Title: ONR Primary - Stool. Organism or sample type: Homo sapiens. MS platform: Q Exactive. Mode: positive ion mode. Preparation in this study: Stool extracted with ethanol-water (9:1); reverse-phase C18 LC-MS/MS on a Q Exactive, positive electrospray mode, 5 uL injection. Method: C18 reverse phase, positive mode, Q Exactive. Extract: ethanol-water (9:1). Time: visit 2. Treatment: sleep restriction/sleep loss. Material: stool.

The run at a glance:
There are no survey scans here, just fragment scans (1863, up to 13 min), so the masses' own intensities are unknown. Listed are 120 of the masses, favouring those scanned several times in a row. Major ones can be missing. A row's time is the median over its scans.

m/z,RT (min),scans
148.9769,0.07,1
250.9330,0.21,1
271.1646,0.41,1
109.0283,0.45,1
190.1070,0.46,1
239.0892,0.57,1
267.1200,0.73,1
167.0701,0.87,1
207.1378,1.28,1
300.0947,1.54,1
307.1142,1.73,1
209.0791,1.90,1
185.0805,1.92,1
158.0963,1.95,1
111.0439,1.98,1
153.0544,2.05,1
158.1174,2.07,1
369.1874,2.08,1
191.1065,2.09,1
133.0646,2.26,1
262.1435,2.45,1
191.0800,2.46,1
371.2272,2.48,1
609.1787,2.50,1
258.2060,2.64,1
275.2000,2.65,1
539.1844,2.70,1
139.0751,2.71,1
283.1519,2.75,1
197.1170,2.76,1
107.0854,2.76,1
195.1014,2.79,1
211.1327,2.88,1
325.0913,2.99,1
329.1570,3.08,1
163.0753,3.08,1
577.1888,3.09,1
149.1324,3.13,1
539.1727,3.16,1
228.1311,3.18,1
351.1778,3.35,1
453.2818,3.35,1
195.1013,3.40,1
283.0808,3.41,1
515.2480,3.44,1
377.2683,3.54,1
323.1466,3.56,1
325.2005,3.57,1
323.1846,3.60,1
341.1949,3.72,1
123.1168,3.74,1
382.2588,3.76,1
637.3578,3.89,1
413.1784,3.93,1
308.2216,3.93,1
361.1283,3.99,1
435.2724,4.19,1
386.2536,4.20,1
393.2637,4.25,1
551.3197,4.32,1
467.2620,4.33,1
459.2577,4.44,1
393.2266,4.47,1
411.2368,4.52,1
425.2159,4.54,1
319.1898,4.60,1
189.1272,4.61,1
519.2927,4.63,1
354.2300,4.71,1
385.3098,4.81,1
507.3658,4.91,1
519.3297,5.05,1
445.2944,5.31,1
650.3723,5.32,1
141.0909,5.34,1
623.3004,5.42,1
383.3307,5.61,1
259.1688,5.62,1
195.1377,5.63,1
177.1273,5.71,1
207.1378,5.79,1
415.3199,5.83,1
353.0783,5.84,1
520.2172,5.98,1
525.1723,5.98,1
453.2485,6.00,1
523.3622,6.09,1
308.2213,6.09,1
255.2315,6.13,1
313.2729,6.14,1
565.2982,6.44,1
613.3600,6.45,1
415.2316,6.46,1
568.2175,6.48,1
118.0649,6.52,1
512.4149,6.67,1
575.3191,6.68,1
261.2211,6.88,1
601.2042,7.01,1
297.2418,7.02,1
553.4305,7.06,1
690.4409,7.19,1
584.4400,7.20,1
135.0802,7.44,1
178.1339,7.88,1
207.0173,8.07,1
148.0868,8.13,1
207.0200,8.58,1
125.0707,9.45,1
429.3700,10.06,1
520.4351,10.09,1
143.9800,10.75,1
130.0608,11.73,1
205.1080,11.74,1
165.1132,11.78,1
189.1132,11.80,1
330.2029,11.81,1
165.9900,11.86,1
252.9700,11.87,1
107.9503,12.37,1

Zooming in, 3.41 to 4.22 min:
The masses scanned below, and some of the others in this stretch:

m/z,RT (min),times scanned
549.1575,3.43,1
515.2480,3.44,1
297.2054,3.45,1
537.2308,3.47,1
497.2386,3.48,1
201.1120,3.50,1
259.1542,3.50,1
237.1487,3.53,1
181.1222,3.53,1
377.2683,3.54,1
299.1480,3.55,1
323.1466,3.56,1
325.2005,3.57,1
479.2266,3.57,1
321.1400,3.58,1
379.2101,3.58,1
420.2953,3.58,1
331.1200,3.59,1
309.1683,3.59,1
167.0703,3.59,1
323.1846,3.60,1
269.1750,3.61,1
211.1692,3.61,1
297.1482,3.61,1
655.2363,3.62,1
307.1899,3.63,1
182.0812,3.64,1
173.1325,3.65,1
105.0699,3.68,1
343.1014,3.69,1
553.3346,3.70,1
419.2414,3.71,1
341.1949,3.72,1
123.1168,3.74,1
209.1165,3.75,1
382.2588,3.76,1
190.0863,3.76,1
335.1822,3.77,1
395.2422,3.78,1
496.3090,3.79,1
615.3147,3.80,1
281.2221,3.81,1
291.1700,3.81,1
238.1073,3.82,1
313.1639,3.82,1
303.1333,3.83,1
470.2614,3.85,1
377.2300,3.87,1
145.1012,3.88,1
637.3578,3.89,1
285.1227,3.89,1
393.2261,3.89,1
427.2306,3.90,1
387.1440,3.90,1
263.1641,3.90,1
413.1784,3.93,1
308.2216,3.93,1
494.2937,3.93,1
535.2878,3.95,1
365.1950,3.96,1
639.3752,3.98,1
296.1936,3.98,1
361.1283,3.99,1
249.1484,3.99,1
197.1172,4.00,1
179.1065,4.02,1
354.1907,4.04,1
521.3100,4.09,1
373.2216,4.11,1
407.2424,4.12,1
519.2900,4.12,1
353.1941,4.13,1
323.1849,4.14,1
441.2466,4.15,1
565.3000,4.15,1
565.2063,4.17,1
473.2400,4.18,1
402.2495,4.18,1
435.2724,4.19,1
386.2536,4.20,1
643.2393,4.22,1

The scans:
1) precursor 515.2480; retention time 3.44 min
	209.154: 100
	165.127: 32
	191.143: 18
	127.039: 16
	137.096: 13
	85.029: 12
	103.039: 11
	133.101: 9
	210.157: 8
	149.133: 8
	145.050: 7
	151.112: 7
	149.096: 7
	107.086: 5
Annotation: Ion formula C25H39O11+; adduct and structure open. Estimated probability 1.00. Class: Saccharolipids.

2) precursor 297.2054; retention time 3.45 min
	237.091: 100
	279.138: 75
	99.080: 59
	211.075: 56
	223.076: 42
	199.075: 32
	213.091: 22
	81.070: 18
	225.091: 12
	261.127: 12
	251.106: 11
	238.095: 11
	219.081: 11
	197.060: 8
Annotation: Low-mass fragments fit 99.080 C6H11O+, 81.070 C6H9+. Formula: undetermined. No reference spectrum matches.

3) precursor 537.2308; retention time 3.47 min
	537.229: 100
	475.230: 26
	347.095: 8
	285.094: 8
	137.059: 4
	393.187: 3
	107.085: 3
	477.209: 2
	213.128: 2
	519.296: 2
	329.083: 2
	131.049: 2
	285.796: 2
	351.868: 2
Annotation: C25H38NaO11+; most likely C25H38O11 as [M+Na]+. No structure assigned. Estimated probability 0.96.
Candidates for C25H38O11 [M+Na]+, with the chance of each: 0.15 CC1=CC(=O)CC(C)(C)C1C=CC(C)OC1OC(COC(=O)CC(C)(O)CC(=O)O)C(O)C(O)C1O (in silico); 0.85 something else

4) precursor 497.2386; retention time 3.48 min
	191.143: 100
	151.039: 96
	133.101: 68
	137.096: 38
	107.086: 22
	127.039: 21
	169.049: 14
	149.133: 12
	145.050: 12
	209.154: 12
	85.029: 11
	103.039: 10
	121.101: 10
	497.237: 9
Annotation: Ion formula C25H37O10+; adduct and structure open. Estimated probability 1.00. Class: Fatty Acyls.

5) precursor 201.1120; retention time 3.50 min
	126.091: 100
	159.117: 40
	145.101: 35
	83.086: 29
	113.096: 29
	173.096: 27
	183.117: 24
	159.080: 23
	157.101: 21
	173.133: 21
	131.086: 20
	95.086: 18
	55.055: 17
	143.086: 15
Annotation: Losses from the precursor: C6H10O4 to 55.055. Ion formula C10H17O4+; adduct and structure open. This scan alone may not settle the call.

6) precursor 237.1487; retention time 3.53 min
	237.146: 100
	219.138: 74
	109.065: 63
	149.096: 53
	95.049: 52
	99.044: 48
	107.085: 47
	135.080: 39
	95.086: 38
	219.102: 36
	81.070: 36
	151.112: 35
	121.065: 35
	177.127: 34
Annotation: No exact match. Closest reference: Dihydroartemisinin, CC1CCC2C(C)C(O)OC3OC4(C)CCC1C32OO4 ([M+H-2H2O]+ 249.1485), shifted by -12.0000 (-C). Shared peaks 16, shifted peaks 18. Ion formula C14H21O3+. The link is tentative.

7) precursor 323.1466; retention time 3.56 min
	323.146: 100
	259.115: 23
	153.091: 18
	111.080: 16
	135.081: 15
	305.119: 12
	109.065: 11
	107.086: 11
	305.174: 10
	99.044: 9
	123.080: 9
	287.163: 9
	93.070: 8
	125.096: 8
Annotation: Ion formula C15H24NaO6+; adduct and structure open. Another ion of the same compound would help confirm this. Estimated probability 0.97.

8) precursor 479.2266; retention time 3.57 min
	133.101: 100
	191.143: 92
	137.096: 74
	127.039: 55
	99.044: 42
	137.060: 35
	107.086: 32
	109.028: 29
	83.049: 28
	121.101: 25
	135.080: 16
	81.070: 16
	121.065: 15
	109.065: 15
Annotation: Ion formula C25H35O9+; adduct and structure open. Estimated probability 0.94.

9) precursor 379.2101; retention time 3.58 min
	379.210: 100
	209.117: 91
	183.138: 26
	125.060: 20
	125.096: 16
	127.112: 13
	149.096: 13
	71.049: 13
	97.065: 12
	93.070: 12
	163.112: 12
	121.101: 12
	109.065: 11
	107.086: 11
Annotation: The ion is best explained as C21H31O6+.

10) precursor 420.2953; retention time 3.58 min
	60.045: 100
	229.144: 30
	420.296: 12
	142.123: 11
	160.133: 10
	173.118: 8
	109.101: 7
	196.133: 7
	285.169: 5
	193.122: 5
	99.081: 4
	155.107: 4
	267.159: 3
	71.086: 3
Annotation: Formula C21H41NO7 ([M+H]+), rings plus double bonds: 2. No structure assigned.

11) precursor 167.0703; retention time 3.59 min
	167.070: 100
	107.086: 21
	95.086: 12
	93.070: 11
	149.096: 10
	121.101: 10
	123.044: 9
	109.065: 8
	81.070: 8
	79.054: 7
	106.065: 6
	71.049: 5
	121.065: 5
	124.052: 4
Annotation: Precursor ion composition C9H11O3+; no structure assigned.

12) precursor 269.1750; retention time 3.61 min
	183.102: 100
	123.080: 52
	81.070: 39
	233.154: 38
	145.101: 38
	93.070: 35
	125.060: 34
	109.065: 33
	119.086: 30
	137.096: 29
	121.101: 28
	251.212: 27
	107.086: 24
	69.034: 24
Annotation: Ion formula C15H25O4+; adduct and structure open. Estimated probability 1.00.

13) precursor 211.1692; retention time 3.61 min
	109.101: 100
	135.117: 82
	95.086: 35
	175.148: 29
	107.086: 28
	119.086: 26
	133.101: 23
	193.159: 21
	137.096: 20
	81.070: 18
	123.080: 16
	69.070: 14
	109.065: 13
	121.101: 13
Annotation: Ion formula C13H23O2+; adduct and structure open. Estimated probability 1.00.

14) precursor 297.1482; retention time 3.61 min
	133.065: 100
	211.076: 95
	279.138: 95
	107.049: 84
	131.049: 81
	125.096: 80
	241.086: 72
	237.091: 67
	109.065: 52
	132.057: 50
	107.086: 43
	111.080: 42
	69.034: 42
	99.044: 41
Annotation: Ion formula C19H21O3+; adduct and structure open. Estimated probability 0.96.

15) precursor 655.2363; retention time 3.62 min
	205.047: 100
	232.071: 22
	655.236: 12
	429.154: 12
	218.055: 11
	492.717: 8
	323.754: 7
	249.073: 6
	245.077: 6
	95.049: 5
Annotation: C32H40NaO13+; most likely C32H40O13 as [M+Na]+. No structure assigned. Estimated probability 0.95.
Candidates for C32H40O13 [M+Na]+, with the chance of each: 0.08 COc1cc(C(O)C(CO)Oc2c(OC)cc(C(O)C(CO)Oc3c(OC)cc(C=CCO)cc3OC)cc2OC)ccc1O (in silico); 0.03 COc1cc(C(O)C(CO)Oc2c(OC)cc(C=CCO)cc2OC)ccc1OC(CO)C(O)c1cc(OC)c(O)c(OC)c1 (in silico); 0.89 something else

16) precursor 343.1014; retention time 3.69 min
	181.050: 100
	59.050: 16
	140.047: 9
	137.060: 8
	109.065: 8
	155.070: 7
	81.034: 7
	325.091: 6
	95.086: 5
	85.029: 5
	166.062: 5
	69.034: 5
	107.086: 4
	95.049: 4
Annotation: Ion formula C15H19O9+; adduct and structure open. Estimated probability 0.93.

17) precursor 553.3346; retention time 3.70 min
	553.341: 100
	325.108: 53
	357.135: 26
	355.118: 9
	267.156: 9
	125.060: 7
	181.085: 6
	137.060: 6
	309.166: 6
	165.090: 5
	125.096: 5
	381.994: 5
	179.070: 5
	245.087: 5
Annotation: Low-mass fragments fit 137.060 C8H9O2+, 125.060 C7H9O2+. Formula: undetermined. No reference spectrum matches.

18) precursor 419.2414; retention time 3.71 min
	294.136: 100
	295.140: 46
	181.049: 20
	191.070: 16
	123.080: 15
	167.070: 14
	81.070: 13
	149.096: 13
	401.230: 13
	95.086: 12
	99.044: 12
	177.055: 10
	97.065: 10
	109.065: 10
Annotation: Low-mass fragments fit 149.096 C10H13O+, 99.044 C5H7O2+, 97.065 C6H9O+, 95.086 C7H11+, 81.070 C6H9+. Formula: undetermined. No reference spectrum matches.

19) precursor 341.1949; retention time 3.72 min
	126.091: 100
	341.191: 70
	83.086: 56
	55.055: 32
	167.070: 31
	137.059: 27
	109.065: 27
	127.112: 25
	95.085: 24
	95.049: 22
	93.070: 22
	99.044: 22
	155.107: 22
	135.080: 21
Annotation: Low-mass fragments fit 127.112 C8H15O+, 126.091 C7H12NO+, 109.065 C7H9O+, 83.086 C6H11+, 55.055 C4H7+. Formula: undetermined. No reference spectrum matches.

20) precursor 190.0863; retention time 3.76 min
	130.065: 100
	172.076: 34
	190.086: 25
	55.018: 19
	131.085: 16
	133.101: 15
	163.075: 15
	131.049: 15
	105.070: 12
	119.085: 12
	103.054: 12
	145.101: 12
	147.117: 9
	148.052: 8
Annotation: Ion formula C11H12NO2+; adduct and structure open. Estimated probability 1.00.

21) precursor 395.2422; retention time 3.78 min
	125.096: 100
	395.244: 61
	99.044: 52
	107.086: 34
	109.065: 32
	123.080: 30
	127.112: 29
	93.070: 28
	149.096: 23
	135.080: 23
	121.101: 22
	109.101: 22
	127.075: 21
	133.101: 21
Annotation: Best ion formula, uncertain: C22H35O6+. Estimated probability 0.67.

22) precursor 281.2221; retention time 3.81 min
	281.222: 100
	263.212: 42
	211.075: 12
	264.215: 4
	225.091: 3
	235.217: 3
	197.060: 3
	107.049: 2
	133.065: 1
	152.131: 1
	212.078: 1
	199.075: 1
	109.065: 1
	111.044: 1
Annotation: Losses from the precursor: H2O to 263.212. C16H29N2O2+; most likely C16H28N2O2 as [M+H]+. No structure assigned. Estimated probability 0.74.

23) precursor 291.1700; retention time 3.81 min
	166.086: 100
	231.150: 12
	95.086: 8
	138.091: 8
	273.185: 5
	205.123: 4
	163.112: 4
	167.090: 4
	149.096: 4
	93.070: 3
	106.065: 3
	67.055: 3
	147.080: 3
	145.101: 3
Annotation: Losses from the precursor: C2H4O2 to 231.150. C16H23N2O3+; most likely C16H22N2O3 as [M+H]+. No structure assigned. Estimated probability 0.83.
Candidates for C16H22N2O3 [M+H]+, with the chance of each: 0.23 CCC1=C(C)C(Cc2[nH]cc(CCC(=O)O)c2C)NC1=O; 0.21 CCC1=C(C)C(=O)NC1Cc1[nH]cc(CCC(=O)O)c1C; 0.56 something else

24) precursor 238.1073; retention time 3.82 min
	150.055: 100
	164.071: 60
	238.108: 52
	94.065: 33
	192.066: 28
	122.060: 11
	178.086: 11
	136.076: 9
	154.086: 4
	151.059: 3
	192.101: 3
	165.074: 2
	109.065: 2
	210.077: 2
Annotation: Ion formula C12H16NO4+; adduct and structure open. Estimated probability 1.00.

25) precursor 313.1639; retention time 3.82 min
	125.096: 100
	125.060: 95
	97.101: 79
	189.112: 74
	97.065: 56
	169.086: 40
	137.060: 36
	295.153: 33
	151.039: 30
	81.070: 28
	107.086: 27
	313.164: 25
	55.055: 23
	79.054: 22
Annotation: Ion formula C16H25O6+; adduct and structure open. Estimated probability 0.98.

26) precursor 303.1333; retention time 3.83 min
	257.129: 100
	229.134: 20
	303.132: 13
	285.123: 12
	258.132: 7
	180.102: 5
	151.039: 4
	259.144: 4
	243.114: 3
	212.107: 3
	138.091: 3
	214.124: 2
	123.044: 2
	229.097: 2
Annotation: C16H19N2O4+; most likely C16H18N2O4 as [M+H]+. No structure assigned. Estimated probability 0.90.
Candidates for C16H18N2O4 [M+H]+, with the chance of each: 0.10 C=CC1=C(C)C(=CC2=C(C)C(CCC(=O)O)C(=O)N2)NC1=O; 0.07 CCC1=C(C)C(=O)NC1=CC1=NC(=O)C(CCC(=O)O)=C1C (in silico); 0.83 something else

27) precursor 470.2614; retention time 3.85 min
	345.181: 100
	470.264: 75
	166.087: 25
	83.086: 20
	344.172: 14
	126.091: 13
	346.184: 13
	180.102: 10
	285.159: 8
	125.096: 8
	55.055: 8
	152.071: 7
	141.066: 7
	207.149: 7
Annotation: Low-mass fragments fit 166.087 C9H12NO2+, 152.071 C8H10NO2+, 126.091 C7H12NO+, 83.086 C6H11+, 55.055 C4H7+. Formula: undetermined. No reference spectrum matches.

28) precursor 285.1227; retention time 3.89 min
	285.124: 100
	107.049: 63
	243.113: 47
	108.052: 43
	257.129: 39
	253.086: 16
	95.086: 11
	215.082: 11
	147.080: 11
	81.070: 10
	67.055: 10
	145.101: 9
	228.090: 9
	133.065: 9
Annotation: Losses from the precursor: CO to 257.129, C2H2O to 243.113. Best ion formula, uncertain: C16H17N2O3+. Estimated probability 0.59.

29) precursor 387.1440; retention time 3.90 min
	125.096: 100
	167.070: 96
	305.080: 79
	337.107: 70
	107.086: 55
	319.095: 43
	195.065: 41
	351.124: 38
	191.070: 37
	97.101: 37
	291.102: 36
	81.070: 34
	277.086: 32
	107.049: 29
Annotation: Ion formula C21H23O7+; adduct and structure open. Estimated probability 1.00.

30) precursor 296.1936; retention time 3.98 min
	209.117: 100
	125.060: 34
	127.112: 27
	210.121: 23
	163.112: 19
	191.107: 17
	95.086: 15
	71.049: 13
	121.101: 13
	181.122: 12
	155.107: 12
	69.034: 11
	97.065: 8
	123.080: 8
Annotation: Low-mass fragments fit 155.107 C9H15O2+, 127.112 C8H15O+, 95.086 C7H11+, 71.049 C4H7O+, 69.034 C4H5O+. Formula: undetermined. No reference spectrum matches.

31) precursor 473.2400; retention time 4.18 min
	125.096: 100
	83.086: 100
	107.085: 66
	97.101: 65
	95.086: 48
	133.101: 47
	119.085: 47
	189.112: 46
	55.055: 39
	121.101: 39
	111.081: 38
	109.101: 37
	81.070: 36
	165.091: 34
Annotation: Low-mass fragments fit 119.085 C9H11+, 107.085 C8H11+, 97.101 C7H13+, 95.086 C7H11+, 83.086 C6H11+. Formula: undetermined. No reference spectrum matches.

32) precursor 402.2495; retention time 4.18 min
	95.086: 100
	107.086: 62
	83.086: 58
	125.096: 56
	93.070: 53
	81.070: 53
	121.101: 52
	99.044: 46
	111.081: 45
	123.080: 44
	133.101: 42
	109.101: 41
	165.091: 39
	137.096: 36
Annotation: Low-mass fragments fit 107.086 C8H11+, 95.086 C7H11+, 93.070 C7H9+, 83.086 C6H11+, 81.070 C6H9+. Formula candidates: C20H36NO7+, score 0.40. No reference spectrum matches.

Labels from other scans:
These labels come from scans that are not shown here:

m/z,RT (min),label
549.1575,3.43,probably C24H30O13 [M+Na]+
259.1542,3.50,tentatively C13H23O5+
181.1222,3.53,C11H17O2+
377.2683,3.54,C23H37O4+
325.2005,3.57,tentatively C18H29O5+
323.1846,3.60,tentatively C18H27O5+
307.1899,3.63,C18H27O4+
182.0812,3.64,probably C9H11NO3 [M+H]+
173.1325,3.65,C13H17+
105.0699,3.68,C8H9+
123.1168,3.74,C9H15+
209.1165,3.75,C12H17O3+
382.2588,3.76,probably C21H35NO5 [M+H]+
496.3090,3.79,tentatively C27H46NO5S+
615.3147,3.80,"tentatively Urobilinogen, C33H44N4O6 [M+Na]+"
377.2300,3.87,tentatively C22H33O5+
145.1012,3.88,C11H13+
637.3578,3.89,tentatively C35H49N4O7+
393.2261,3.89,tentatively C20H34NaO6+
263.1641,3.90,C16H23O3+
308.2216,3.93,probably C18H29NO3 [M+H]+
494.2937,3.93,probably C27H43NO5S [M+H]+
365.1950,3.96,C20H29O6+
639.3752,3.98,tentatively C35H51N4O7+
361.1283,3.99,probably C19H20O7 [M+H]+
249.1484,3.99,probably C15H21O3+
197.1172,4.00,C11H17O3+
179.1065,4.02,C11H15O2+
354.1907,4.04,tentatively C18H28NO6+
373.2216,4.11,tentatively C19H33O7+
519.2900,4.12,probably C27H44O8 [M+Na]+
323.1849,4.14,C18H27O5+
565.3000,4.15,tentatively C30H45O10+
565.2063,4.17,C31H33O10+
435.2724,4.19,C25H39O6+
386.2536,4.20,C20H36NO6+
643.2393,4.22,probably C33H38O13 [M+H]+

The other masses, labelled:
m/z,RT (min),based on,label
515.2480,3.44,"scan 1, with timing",probably [M+H]+ of the molecule that gives 537.2308 (C25H38O11)
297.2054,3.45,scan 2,unassigned
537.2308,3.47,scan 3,probably C25H38O11 [M+Na]+
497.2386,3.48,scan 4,C25H37O10+
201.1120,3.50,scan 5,probably C10H17O4+
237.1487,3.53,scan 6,C14H21O3+
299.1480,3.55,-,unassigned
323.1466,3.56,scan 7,probably C15H24NaO6+
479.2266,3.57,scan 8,C25H35O9+
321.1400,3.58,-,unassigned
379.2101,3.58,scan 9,C21H31O6+
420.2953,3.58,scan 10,probably C21H41NO7 [M+H]+
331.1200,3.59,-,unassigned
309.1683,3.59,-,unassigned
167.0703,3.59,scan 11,C9H11O3+
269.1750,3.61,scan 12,C15H25O4+
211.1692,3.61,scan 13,C13H23O2+
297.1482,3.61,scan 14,C19H21O3+
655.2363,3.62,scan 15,probably C32H40O13 [M+Na]+
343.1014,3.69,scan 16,C15H19O9+
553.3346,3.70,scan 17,unassigned
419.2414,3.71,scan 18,unassigned
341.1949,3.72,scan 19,unassigned
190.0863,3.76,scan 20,C11H12NO2+
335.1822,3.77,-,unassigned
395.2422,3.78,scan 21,tentatively C22H35O6+
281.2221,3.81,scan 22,probably C16H28N2O2 [M+H]+
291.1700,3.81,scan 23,probably C16H22N2O3 [M+H]+
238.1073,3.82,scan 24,C12H16NO4+
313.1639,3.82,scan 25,C16H25O6+
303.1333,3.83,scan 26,probably C16H18N2O4 [M+H]+
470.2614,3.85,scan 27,unassigned
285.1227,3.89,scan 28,tentatively C16H17N2O3+
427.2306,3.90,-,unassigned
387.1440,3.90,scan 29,C21H23O7+
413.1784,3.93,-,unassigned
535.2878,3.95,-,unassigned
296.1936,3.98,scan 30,unassigned
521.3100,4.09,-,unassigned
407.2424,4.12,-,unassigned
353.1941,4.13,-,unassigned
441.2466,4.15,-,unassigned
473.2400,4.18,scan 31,unassigned
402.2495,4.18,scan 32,unassigned

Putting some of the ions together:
- At 3.47 min, 2 masses probably come from one molecule, C25H38O11: 537.2308 [M+Na]+ and 515.2480 [M+H]+.